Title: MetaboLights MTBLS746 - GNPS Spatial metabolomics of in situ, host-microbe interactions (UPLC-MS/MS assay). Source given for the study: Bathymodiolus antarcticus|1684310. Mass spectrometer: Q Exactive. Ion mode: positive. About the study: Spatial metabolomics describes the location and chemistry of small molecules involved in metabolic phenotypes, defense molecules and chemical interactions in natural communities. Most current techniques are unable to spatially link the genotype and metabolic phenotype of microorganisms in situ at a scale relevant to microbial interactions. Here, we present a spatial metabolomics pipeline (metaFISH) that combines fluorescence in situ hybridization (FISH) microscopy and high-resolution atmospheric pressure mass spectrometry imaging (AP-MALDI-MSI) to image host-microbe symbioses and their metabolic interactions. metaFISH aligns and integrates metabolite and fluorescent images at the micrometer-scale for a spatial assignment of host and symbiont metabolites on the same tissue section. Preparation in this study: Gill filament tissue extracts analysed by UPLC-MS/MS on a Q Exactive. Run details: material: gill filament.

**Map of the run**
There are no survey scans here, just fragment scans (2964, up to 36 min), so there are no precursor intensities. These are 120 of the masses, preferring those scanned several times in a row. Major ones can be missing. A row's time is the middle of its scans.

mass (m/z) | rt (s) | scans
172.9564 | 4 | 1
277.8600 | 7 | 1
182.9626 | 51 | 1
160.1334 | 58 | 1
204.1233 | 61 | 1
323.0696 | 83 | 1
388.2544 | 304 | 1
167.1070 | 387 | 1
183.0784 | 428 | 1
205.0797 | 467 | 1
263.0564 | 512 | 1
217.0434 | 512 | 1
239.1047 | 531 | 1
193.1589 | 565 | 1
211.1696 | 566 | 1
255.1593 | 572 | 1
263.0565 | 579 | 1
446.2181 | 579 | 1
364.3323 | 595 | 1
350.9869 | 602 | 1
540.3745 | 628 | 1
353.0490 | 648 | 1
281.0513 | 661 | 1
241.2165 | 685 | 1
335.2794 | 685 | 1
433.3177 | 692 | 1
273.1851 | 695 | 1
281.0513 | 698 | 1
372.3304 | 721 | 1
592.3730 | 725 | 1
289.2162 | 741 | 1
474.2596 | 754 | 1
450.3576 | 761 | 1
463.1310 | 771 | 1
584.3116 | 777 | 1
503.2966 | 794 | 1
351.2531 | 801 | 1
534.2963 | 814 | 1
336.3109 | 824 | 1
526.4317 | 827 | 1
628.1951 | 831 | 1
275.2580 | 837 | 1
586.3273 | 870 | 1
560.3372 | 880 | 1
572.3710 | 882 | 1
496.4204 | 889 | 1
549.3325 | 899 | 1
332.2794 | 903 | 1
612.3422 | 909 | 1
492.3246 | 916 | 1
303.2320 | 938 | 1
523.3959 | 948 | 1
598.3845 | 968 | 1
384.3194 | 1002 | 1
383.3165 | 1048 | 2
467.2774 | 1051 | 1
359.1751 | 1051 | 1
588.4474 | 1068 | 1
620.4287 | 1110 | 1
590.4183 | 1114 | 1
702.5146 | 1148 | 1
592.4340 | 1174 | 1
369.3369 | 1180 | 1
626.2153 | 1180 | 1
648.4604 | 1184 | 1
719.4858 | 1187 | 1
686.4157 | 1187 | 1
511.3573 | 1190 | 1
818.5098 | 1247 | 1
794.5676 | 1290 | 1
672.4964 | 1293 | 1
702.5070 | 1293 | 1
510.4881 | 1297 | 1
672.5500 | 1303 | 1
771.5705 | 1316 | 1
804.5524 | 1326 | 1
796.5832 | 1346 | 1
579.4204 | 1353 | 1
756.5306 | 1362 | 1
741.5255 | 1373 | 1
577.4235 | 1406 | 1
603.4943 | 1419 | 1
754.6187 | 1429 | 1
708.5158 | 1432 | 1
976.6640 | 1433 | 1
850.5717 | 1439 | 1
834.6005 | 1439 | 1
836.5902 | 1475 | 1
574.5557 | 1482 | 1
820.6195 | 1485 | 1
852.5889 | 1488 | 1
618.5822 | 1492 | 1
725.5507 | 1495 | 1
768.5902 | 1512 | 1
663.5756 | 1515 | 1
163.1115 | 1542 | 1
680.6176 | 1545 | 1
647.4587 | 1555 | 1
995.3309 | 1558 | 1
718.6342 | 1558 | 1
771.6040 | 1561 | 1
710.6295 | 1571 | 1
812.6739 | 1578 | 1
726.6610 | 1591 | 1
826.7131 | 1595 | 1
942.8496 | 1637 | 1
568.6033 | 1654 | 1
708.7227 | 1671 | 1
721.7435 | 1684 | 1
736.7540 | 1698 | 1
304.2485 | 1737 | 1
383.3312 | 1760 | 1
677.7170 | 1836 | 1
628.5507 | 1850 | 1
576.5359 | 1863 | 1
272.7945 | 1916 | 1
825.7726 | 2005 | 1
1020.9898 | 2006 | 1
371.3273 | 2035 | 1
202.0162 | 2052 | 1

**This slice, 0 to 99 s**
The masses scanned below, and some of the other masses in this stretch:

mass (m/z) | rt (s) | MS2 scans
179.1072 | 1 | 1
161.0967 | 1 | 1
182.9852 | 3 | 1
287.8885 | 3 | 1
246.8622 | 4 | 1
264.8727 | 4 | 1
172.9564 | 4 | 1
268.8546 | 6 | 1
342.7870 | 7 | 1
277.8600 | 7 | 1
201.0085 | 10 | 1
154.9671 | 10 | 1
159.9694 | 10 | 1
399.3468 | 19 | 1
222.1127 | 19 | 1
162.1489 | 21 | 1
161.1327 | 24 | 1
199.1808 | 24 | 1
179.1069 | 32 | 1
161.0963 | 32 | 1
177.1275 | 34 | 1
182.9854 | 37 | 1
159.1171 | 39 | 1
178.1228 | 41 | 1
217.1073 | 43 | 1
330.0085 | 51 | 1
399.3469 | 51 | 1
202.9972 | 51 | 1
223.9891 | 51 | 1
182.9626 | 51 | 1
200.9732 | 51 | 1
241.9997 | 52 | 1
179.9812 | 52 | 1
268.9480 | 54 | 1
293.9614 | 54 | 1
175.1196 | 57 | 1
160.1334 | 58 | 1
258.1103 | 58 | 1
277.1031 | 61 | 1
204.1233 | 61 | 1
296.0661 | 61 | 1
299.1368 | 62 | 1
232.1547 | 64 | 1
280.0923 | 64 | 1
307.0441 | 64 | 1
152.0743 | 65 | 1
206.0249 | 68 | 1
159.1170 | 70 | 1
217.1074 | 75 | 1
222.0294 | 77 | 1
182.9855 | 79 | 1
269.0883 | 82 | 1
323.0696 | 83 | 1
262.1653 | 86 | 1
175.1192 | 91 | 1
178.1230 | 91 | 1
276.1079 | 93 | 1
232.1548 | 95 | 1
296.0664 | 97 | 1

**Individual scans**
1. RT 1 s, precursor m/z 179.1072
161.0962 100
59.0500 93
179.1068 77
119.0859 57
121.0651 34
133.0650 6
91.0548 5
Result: C11H15O2+; most likely C11H14O2 as [M+H]+. No structure assigned. Confidence 0.96. Likely class: Organooxygen compounds.
Peak formulas, by exact mass:
  59.0500 C3H7O+ (C8H8O lost)
  91.0548 C7H7+ (C4H8O2 lost)
  119.0859 C9H11+ (C2H4O2 lost)
  121.0651 C8H9O+ (C3H6O lost)
  133.0650 C9H9O+ (C2H6O lost)
  161.0962 C11H13O+ (H2O lost)
  179.1068 C11H15O2+ (precursor)
Possible structures for C11H14O2 [M+H]+ (probability):
  1-[4-(2-hydroxypropan-2-yl)phenyl]ethanone, CC(=O)c1ccc(C(C)(C)O)cc1: 0.31
  1-[3-(2-hydroxypropan-2-yl)phenyl]ethanone, CC(=O)c1cccc(C(C)(C)O)c1: 0.08
  none of these: 0.61

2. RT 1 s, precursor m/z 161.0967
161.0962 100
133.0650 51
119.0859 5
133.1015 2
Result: The ion is C11H13O+. Confidence 1.00.
Peak formulas, by exact mass:
  119.0859 C9H11+ (C2H2O lost)
  133.0650 C9H9O+ (C2H4 lost)
  133.1015 C10H13+ (CO lost)
  161.0962 C11H13O+ (precursor)

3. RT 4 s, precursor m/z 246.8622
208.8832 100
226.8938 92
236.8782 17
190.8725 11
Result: Reads as inorganic or metal-containing ion. Confidence 0.80.

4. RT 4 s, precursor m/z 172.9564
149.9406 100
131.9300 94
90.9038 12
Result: Reads as inorganic or metal-containing ion. Confidence 0.80.

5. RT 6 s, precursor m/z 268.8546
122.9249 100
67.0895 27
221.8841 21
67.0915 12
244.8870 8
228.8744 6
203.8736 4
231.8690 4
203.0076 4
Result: Reads as inorganic or metal-containing ion. Confidence 0.65.

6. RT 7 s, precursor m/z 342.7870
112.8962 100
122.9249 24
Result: Reads as inorganic or metal-containing ion. Confidence 0.65.

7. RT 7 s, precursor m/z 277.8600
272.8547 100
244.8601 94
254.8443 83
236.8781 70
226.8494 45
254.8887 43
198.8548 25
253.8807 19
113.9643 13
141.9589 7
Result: Reads as inorganic or metal-containing ion. Confidence 0.80.

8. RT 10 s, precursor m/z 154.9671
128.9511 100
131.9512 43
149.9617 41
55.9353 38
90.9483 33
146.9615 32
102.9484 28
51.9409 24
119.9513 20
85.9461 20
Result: Reads as inorganic or metal-containing ion. Confidence 0.80.

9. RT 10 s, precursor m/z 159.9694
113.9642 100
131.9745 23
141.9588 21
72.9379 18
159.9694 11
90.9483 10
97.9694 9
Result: Reads as inorganic or metal-containing ion. Confidence 0.80.

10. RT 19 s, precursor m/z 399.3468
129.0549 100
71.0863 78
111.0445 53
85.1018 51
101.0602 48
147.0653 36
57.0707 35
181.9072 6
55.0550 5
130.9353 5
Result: C24H47O4+; most likely C24H46O4 as [M+H]+. No structure assigned. Confidence 0.99. Likely class: Fatty Acyls.
Peak formulas, by exact mass:
  55.0550 C4H7+
  57.0707 C4H9+
  71.0863 C5H11+
  85.1018 C6H13+
  101.0602 C5H9O2+
  111.0445 C6H7O2+
  129.0549 C6H9O3+
  147.0653 C6H11O4+
Possible structures for C24H46O4 [M+H]+ (probability):
  bis(7-methyloctyl) hexanedioate, CC(C)CCCCCCOC(=O)CCCCC(=O)OCCCCCCC(C)C: 0.16
  dinonyl hexanedioate, CCCCCCCCCOC(=O)CCCCC(=O)OCCCCCCCCC: 0.03
  none of these: 0.81

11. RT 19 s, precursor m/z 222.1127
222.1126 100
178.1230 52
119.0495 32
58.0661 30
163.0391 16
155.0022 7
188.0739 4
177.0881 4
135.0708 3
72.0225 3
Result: The ion is C12H16NO3+. Confidence 1.00.
Peak formulas, by exact mass:
  58.0661 C3H8N+ (C9H8O3 lost)
  119.0495 C8H7O+ (C4H9NO2 lost)
  163.0391 C9H7O3+ (C3H9N lost)
  178.1230 C11H16NO+ (CO2 lost)
  222.1126 C12H16NO3+ (precursor)
Possible structures for C12H16NO3 [M]+ (probability):
  C[N+](C)(C)CC(=O)c1ccc(C(=O)O)cc1 (in silico): 0.09
  C[N+](C)(C)C(C(=O)O)C(=O)c1ccccc1 (in silico): 0.07
  none of these: 0.84

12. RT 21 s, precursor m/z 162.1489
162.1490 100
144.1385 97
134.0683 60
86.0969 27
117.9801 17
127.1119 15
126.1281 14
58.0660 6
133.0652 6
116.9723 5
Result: The ion is C8H20NO2+. Confidence 0.99.
Peak formulas, by exact mass:
  58.0660 C3H8N+ (C5H12O2 lost)
  86.0969 C5H12N+ (C3H8O2 lost)
  126.1281 C8H16N+ (2 H2O lost)
  127.1119 C8H15O+ (H2O + NH3 lost)
  144.1385 C8H18NO+ (H2O lost)
  162.1490 C8H20NO2+ (precursor)

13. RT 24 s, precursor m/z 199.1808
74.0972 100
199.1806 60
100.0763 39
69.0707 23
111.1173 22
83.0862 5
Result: C11H23N2O+; most likely C11H22N2O as [M+H]+. No structure assigned. Confidence 0.94. Likely class: Organic carbonic acids and derivatives.
Peak formulas, by exact mass:
  69.0707 C5H9+ (C6H14N2O lost)
  74.0972 C4H12N+ (C7H11NO lost)
  83.0862 C6H11+ (C5H12N2O lost)
  100.0763 C5H10NO+ (C6H13N lost)
  111.1173 C8H15+ (C3H8N2O lost)
  199.1806 C11H23N2O+ (precursor)
Possible structures for C11H22N2O [M+H]+ (probability):
  3-cyclohexyl-1,1-diethylurea, CCN(CC)C(=O)NC1CCCCC1: 0.17
  none of these: 0.83

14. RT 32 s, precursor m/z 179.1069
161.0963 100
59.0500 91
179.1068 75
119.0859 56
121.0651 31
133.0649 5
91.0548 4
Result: C11H15O2+; most likely C11H14O2 as [M+H]+. No structure assigned. Confidence 0.96. Likely class: Organooxygen compounds.
Peak formulas, by exact mass:
  59.0500 C3H7O+ (C8H8O lost)
  91.0548 C7H7+ (C4H8O2 lost)
  119.0859 C9H11+ (C2H4O2 lost)
  121.0651 C8H9O+ (C3H6O lost)
  133.0649 C9H9O+ (C2H6O lost)
  161.0963 C11H13O+ (H2O lost)
  179.1068 C11H15O2+ (precursor)
Possible structures for C11H14O2 [M+H]+ (probability):
  1-[4-(2-hydroxypropan-2-yl)phenyl]ethanone, CC(=O)c1ccc(C(C)(C)O)cc1: 0.31
  1-[3-(2-hydroxypropan-2-yl)phenyl]ethanone, CC(=O)c1cccc(C(C)(C)O)c1: 0.08
  none of these: 0.61

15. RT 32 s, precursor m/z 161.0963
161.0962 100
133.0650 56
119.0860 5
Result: The ion is C11H13O+. Confidence 1.00.
Peak formulas, by exact mass:
  119.0860 C9H11+ (C2H2O lost)
  133.0650 C9H9O+ (C2H4 lost)
  161.0962 C11H13O+ (precursor)

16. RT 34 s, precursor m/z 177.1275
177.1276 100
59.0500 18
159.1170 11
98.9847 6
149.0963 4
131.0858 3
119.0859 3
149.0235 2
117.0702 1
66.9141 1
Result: C12H17O+; most likely C12H16O as [M+H]+. No structure assigned. Confidence 0.82.
Peak formulas, by exact mass:
  59.0500 C3H7O+ (C9H10 lost)
  117.0702 C9H9+ (C3H8O lost)
  119.0859 C9H11+ (C3H6O lost)
  131.0858 C10H11+ (C2H6O lost)
  149.0963 C10H13O+ (C2H4 lost)
  159.1170 C12H15+ (H2O lost)
  177.1276 C12H17O+ (precursor)

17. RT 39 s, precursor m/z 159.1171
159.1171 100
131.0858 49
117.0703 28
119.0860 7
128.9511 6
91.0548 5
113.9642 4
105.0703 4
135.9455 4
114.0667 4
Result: The ion is C12H15+. Confidence 0.97.
Peak formulas, by exact mass:
  91.0548 C7H7+ (C5H8 lost)
  105.0703 C8H9+ (C4H6 lost)
  117.0703 C9H9+ (C3H6 lost)
  119.0860 C9H11+ (C3H4 lost)
  131.0858 C10H11+ (C2H4 lost)
  159.1171 C12H15+ (precursor)

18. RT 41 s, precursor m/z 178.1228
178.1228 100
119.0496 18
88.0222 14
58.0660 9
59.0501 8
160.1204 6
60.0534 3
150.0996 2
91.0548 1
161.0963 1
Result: Losses from the precursor: C3H9N to 119.0496. Fragments with one fitting formula: 91.0548 C7H7+.

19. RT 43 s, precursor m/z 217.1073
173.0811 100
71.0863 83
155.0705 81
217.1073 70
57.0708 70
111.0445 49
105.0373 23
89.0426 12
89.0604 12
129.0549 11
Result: Ion formula probably C10H17O5+. Confidence 0.75.
Peak formulas, by exact mass:
  57.0708 C4H9+ (C6H8O5 lost)
  71.0863 C5H11+ (C5H6O5 lost)
  89.0604 C4H9O2+ (C6H8O3 lost)
  111.0445 C6H7O2+ (C4H10O3 lost)
  129.0549 C6H9O3+ (C4H8O2 lost)
  155.0705 C8H11O3+ (C2H6O2 lost)
  173.0811 C8H13O4+ (C2H4O lost)
  217.1073 C10H17O5+ (precursor)
Possible structures (probability):
  Lactone G (AA-DEG), O=C1CCCCC(=O)OCCOCCO1 as [M+H]+: 0.08
  6-[2-(2-hydroxyethoxy)ethoxy]-6-oxohexanoic acid, O=C(O)CCCCC(=O)OCCOCCO as [M+H-H2O]+: 0.03
  none of these: 0.89

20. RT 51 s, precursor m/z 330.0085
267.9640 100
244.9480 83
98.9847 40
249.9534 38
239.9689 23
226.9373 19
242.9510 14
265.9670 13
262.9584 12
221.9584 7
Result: Reads as inorganic or metal-containing ion. Confidence 0.65.

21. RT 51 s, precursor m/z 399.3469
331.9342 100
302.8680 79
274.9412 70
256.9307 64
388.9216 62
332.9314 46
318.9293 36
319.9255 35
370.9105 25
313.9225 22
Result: C24H47O4+; most likely C24H46O4 as [M+H]+. No structure assigned. Some main peaks are unassigned, so the spectrum may be mixed.

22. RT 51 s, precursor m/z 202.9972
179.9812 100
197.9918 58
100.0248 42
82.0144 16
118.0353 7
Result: Probably not a sample metabolite as such: magnesium adduct ion, MgC4H7N2O4S+. Confidence 0.50.

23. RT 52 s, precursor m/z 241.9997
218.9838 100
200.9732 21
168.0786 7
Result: Reads as inorganic or metal-containing ion. Confidence 0.80.

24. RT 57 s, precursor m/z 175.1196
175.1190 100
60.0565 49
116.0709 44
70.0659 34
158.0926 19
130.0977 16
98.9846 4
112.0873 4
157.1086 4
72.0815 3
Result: C6H14N4O2, seen as [M+H]+. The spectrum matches Arginine, N=C(N)NCCCC(N)C(=O)O (MSI level 2). (Organic acids and derivatives / Carboxylic acids and derivatives).
Peak formulas, by exact mass:
  70.0659 C4H8N+ (C2H7N3O2 lost)
  72.0815 C4H10N+ (C2H5N3O2 lost)
  112.0873 C5H10N3+ (CH5NO2 lost)
  116.0709 C5H10NO2+ (*CCCC(N)C(=O)O)
  130.0977 C5H12N3O+ (CH3NO lost)
  157.1086 C6H13N4O+ (H2O lost)
  158.0926 C6H12N3O2+ (NH3 lost)
  175.1190 C6H15N4O2+ (precursor)

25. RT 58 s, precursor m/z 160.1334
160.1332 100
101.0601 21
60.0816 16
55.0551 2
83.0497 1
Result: The ion is C8H18NO2+. Confidence 1.00.
Peak formulas, by exact mass:
  55.0551 C4H7+ (C4H11NO2 lost)
  60.0816 C3H10N+ (C5H8O2 lost)
  83.0497 C5H7O+
  101.0601 C5H9O2+ (C3H9N lost)
  160.1332 C8H18NO2+ (precursor)

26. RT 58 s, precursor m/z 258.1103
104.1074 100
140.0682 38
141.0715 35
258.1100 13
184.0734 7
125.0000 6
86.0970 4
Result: The ion is C8H21NO6P+. Confidence 1.00. Likely class: Glycerophospholipids.
Peak formulas, by exact mass:
  86.0970 C5H12N+ (C3H9O6P lost)
  104.1074 C5H14NO+ (C3H7O5P lost)
  125.0000 C2H6O4P+ (C6H15NO2 lost)
  184.0734 C5H15NO4P+ (C3H6O2 lost)
  258.1100 C8H21NO6P+ (precursor)

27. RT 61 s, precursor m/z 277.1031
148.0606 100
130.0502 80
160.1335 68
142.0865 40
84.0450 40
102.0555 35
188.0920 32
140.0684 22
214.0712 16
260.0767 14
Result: C10H17N2O7+; most likely C10H16N2O7 as [M+H]+. No structure assigned. Confidence 0.94. Likely class: Carboxylic acids and derivatives.
Peak formulas, by exact mass:
  84.0450 C4H6NO+ (C6H11NO6 lost)
  102.0555 C4H8NO2+ (C6H9NO5 lost)
  130.0502 C5H8NO3+ (C5H9NO4 lost)
  142.0865 C7H12NO2+ (C3H5NO5 lost)
  148.0606 C5H10NO4+ (C5H7NO3 lost)
  188.0920 C8H14NO4+ (C2H3NO3 lost)
  214.0712 C9H12NO5+ (CH5NO2 lost)
  260.0767 C10H14NO7+ (NH3 lost)
Possible structures for C10H16N2O7 [M+H]+ (probability):
  .gamma.-Glutamyl-L-glutamic Acid, NC(CCC(=O)NC(CCC(=O)O)C(=O)O)C(=O)O: 0.21
  none of these: 0.79

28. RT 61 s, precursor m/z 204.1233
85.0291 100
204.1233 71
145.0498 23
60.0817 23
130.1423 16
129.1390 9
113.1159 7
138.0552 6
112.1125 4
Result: The ion is C9H18NO4+. Confidence 1.00. Likely class: Carboxylic acids and derivatives.
Peak formulas, by exact mass:
  60.0817 C3H10N+ (C6H8O4 lost)
  85.0291 C4H5O2+ (C5H13NO2 lost)
  112.1125 C7H14N+ (C2H4O4 lost)
  138.0552 C7H8NO2+
  145.0498 C6H9O4+ (C3H9N lost)
  204.1233 C9H18NO4+ (precursor)

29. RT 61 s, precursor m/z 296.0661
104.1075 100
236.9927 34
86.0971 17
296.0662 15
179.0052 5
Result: [M+K]+ of C8H20NO6P, probably Glycero-3-phosphocholine, C[N+](C)(C)CCOP(=O)([O-])OCC(O)CO. Confidence 0.87. Likely class: Glycerophospholipids.
Peak formulas, by exact mass:
  86.0971 C5H12N+
  104.1075 C5H14NO+ choline
  236.9927 C5H11KO6P+ (*CCOP(=O)([O-])OCC(O)CO)
  296.0662 C8H20KNO6P+ (precursor)
Possible structures for C8H20NO6P [M+K]+ (probability):
  Glycero-3-phosphocholine, C[N+](C)(C)CCOP(=O)([O-])OCC(O)CO: 0.87
  none of these: 0.13

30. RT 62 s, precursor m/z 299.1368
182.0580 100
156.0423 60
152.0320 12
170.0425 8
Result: The ion is C10H24N2O6P+. Another ion of the same compound would help confirm this. Confidence 0.95.
Peak formulas, by exact mass:
  156.0423 C3H11NO4P+ (C7H13NO2 lost)
  182.0580 C5H13NO4P+ (C5H11NO2 lost)

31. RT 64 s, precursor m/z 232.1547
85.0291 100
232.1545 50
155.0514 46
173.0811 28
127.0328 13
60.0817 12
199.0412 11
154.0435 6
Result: CAR 4:0, C11H21NO4, [M+H]+; acylcarnitine by its class-specific fragments.
Peak formulas, by exact mass:
  60.0817 C3H10N+ (C8H12O4 lost)
  85.0291 C4H5O2+ (C7H17NO2 lost)
  173.0811 C8H13O4+ (C3H9N lost)
  232.1545 C11H22NO4+ (precursor)

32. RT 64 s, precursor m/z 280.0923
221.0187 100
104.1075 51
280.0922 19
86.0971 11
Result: Elutes with scan 29, and the two masses fit one molecule, C8H20NO6P, as [M+K]+ there and [M+Na]+ here. Glycero-3-phosphocholine, C[N+](C)(C)CCOP(=O)([O-])OCC(O)CO; C8H20NO6P, [M+Na]+. No standard was run. Confidence 0.98. Likely class: Glycerophospholipids.
Peak formulas, by exact mass:
  86.0971 C5H12N+ (C3H8NaO6P lost)
  104.1075 C5H14NO+ choline
  221.0187 C5H11NaO6P+ (*CCOP(=O)([O-])OCC(O)CO)
  280.0922 C8H20NNaO6P+ (precursor)
Possible structures for C8H20NO6P [M+Na]+ (probability):
  Glycero-3-phosphocholine, C[N+](C)(C)CCOP(=O)([O-])OCC(O)CO: 0.98
  none of these: 0.02

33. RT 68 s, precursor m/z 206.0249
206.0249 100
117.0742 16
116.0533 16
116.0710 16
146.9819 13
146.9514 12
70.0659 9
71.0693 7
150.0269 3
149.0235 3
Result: Losses from the precursor: C3H9N to 146.9514. Fragments with one fitting formula: 70.0659 C4H8N+.

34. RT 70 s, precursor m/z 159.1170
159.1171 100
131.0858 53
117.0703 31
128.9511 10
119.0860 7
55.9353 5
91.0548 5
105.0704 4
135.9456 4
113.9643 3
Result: The ion is C12H15+. Confidence 0.97.
Peak formulas, by exact mass:
  91.0548 C7H7+ (C5H8 lost)
  105.0704 C8H9+ (C4H6 lost)
  117.0703 C9H9+ (C3H6 lost)
  119.0860 C9H11+ (C3H4 lost)
  131.0858 C10H11+ (C2H4 lost)
  159.1171 C12H15+ (precursor)

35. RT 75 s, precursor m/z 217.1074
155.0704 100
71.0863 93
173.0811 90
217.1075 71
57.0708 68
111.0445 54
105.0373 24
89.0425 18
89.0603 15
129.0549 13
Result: Ion formula probably C10H17O5+. Confidence 0.74.
Peak formulas, by exact mass:
  57.0708 C4H9+ (C6H8O5 lost)
  71.0863 C5H11+ (C5H6O5 lost)
  89.0603 C4H9O2+ (C6H8O3 lost)
  111.0445 C6H7O2+ (C4H10O3 lost)
  129.0549 C6H9O3+ (C4H8O2 lost)
  155.0704 C8H11O3+ (C2H6O2 lost)
  173.0811 C8H13O4+ (C2H4O lost)
  217.1075 C10H17O5+ (precursor)

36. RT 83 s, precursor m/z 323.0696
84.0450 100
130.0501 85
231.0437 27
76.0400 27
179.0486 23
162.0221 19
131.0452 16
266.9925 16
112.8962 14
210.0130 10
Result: Formula candidates: C14H15N2O5S+ 0.75. Top candidate: [M+H]+ of C14H14N2O5S. Under C14H15N2O5S+: peaks explained: 231.0437 C8H11N2O4S+, 162.0221 C5H8NO3S+, 131.0452 C4H7N2O3+, 130.0501 C5H8NO3+, 84.0450 C4H6NO+, 76.0400 C2H6NO2+.

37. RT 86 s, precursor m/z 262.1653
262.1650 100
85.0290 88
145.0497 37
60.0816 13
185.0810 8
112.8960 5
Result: CAR 5:0;O, C12H23NO5, [M+H]+; acylcarnitine by its class-specific fragments.
Peak formulas, by exact mass:
  60.0816 C3H10N+
  85.0290 C4H5O2+ (C8H19NO3 lost)
  145.0497 C6H9O4+ (C6H15NO lost)
  185.0810 C9H13O4+
  262.1650 C12H24NO5+ (precursor)

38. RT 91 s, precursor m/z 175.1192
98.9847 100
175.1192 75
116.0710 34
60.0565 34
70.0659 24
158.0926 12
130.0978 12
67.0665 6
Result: The ion is C6H15N4O2+. Confidence 1.00. Likely class: Carboxylic acids and derivatives.
Peak formulas, by exact mass:
  70.0659 C4H8N+ (C2H7N3O2 lost)
  116.0710 C5H10NO2+ (CH5N3 lost)
  130.0978 C5H12N3O+ (CH3NO lost)
  158.0926 C6H12N3O2+ (NH3 lost)
  175.1192 C6H15N4O2+ (precursor)

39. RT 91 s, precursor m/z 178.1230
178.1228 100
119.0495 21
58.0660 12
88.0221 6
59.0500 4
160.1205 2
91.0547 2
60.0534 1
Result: The ion is C11H16NO+. Confidence 1.00.
Peak formulas, by exact mass:
  58.0660 C3H8N+ (C8H8O lost)
  59.0500 C3H7O+ (C8H9N lost)
  91.0547 C7H7+ (C4H9NO lost)
  119.0495 C8H7O+ (C3H9N lost)
  178.1228 C11H16NO+ (precursor)
Possible structures for C11H16NO [M]+ (probability):
  (3-formylphenyl)methyl-trimethylazanium, C[N+](C)(C)Cc1cccc(C=O)c1: 0.17
  (2-formylphenyl)methyl-trimethylazanium, C[N+](C)(C)Cc1ccccc1C=O: 0.17
  trimethyl(phenacyl)azanium, C[N+](C)(C)CC(=O)c1ccccc1: 0.16
  (4-formylphenyl)methyl-trimethylazanium, C[N+](C)(C)Cc1ccc(C=O)cc1: 0.04
  none of these: 0.46

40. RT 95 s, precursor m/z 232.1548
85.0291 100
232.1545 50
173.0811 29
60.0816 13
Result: The ion is C11H22NO4+. Confidence 1.00. Likely class: Fatty Acyls.
Peak formulas, by exact mass:
  60.0816 C3H10N+ (C8H12O4 lost)
  85.0291 C4H5O2+ (C7H17NO2 lost)
  173.0811 C8H13O4+ (C3H9N lost)
  232.1545 C11H22NO4+ (precursor)

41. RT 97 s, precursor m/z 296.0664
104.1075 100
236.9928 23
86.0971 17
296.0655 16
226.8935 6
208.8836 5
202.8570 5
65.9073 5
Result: Glycero-3-phosphocholine, C[N+](C)(C)CCOP(=O)([O-])OCC(O)CO or a close isomer (C8H20NO6P, [M+K]+). Confidence 0.95. Likely class: Glycerophospholipids.
Peak formulas, by exact mass:
  86.0971 C5H12N+
  104.1075 C5H14NO+ (C3H6KO5P lost)
  236.9928 C5H11KO6P+ (C3H9N lost)
  296.0655 C8H20KNO6P+ (precursor)
Possible structures for C8H20NO6P [M+K]+ (probability):
  Glycero-3-phosphocholine, C[N+](C)(C)CCOP(=O)([O-])OCC(O)CO: 0.47
  none of these: 0.53

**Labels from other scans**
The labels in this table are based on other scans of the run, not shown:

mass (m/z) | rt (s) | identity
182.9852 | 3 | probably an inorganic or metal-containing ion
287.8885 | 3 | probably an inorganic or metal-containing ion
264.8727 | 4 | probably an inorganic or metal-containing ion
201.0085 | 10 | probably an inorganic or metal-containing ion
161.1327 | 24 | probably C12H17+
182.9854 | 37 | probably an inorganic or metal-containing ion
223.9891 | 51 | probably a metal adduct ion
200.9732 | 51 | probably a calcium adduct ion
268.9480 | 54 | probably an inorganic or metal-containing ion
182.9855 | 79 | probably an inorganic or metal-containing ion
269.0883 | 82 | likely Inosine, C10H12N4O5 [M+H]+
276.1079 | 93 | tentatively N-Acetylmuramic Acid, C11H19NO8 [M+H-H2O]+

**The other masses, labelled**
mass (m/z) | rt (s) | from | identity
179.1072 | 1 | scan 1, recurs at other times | probably C11H14O2 [M+H]+ (perhaps background, or a peak's tail)
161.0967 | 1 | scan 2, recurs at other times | C11H13O+ (perhaps background, or a peak's tail)
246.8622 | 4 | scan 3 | probably an inorganic or metal-containing ion
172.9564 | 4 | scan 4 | probably an inorganic or metal-containing ion
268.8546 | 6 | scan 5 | probably an inorganic or metal-containing ion
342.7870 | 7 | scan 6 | probably an inorganic or metal-containing ion
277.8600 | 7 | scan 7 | probably an inorganic or metal-containing ion
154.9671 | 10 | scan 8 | probably an inorganic or metal-containing ion
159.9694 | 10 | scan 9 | probably an inorganic or metal-containing ion
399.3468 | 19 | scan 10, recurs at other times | probably C24H46O4 [M+H]+ (perhaps background, or a peak's tail)
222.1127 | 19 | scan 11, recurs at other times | C12H16NO3+ (perhaps background, or a peak's tail)
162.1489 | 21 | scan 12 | C8H20NO2+
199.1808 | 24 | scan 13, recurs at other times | probably C11H22N2O [M+H]+ (perhaps background, or a peak's tail)
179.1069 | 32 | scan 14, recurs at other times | probably C11H14O2 [M+H]+ (perhaps background, or a peak's tail)
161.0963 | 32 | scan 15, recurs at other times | C11H13O+ (perhaps background, or a peak's tail)
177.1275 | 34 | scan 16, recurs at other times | probably C12H16O [M+H]+ (perhaps background, or a peak's tail)
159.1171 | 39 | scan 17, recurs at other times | C12H15+ (perhaps background, or a peak's tail)
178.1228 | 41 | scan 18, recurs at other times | unknown (perhaps background, or a peak's tail)
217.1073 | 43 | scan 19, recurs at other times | tentatively C10H17O5+ (perhaps background, or a peak's tail)
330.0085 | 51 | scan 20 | probably an inorganic or metal-containing ion
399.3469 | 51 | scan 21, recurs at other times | probably C24H46O4 [M+H]+ (the spectrum may be mixed) (perhaps background, or a peak's tail)
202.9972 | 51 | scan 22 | probably a magnesium adduct ion
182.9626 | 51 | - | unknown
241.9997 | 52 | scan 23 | probably an inorganic or metal-containing ion
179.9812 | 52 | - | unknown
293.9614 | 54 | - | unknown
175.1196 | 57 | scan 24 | putatively Arginine, C6H14N4O2 [M+H]+
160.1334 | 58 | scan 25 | C8H18NO2+
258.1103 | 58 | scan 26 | C8H21NO6P+
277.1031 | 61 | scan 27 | probably C10H16N2O7 [M+H]+
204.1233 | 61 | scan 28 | C9H18NO4+
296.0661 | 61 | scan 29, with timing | probably [M+K]+ of the molecule that gives 280.0923 (Glycero-3-phosphocholine)
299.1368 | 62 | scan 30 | probably C10H24N2O6P+
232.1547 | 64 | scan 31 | CAR 4:0, C11H21NO4 [M+H]+
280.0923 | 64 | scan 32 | Glycero-3-phosphocholine, C8H20NO6P [M+Na]+
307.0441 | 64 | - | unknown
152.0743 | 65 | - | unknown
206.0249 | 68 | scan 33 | unknown
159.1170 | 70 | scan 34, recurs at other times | C12H15+ (perhaps background, or a peak's tail)
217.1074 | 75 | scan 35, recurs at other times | tentatively C10H17O5+ (perhaps background, or a peak's tail)
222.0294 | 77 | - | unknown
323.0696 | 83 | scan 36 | unknown
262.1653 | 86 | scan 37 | CAR 5:0;O, C12H23NO5 [M+H]+
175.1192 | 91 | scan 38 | C6H15N4O2+
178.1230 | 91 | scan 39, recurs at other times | C11H16NO+ (perhaps background, or a peak's tail)
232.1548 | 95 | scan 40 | C11H22NO4+
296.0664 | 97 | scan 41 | Glycero-3-phosphocholine or an isomer, C8H20NO6P [M+K]+

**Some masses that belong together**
- At 64 s, 2 masses probably come from one molecule, Glycero-3-phosphocholine (C8H20NO6P): 280.0923 [M+Na]+ and 296.0661 [M+K]+.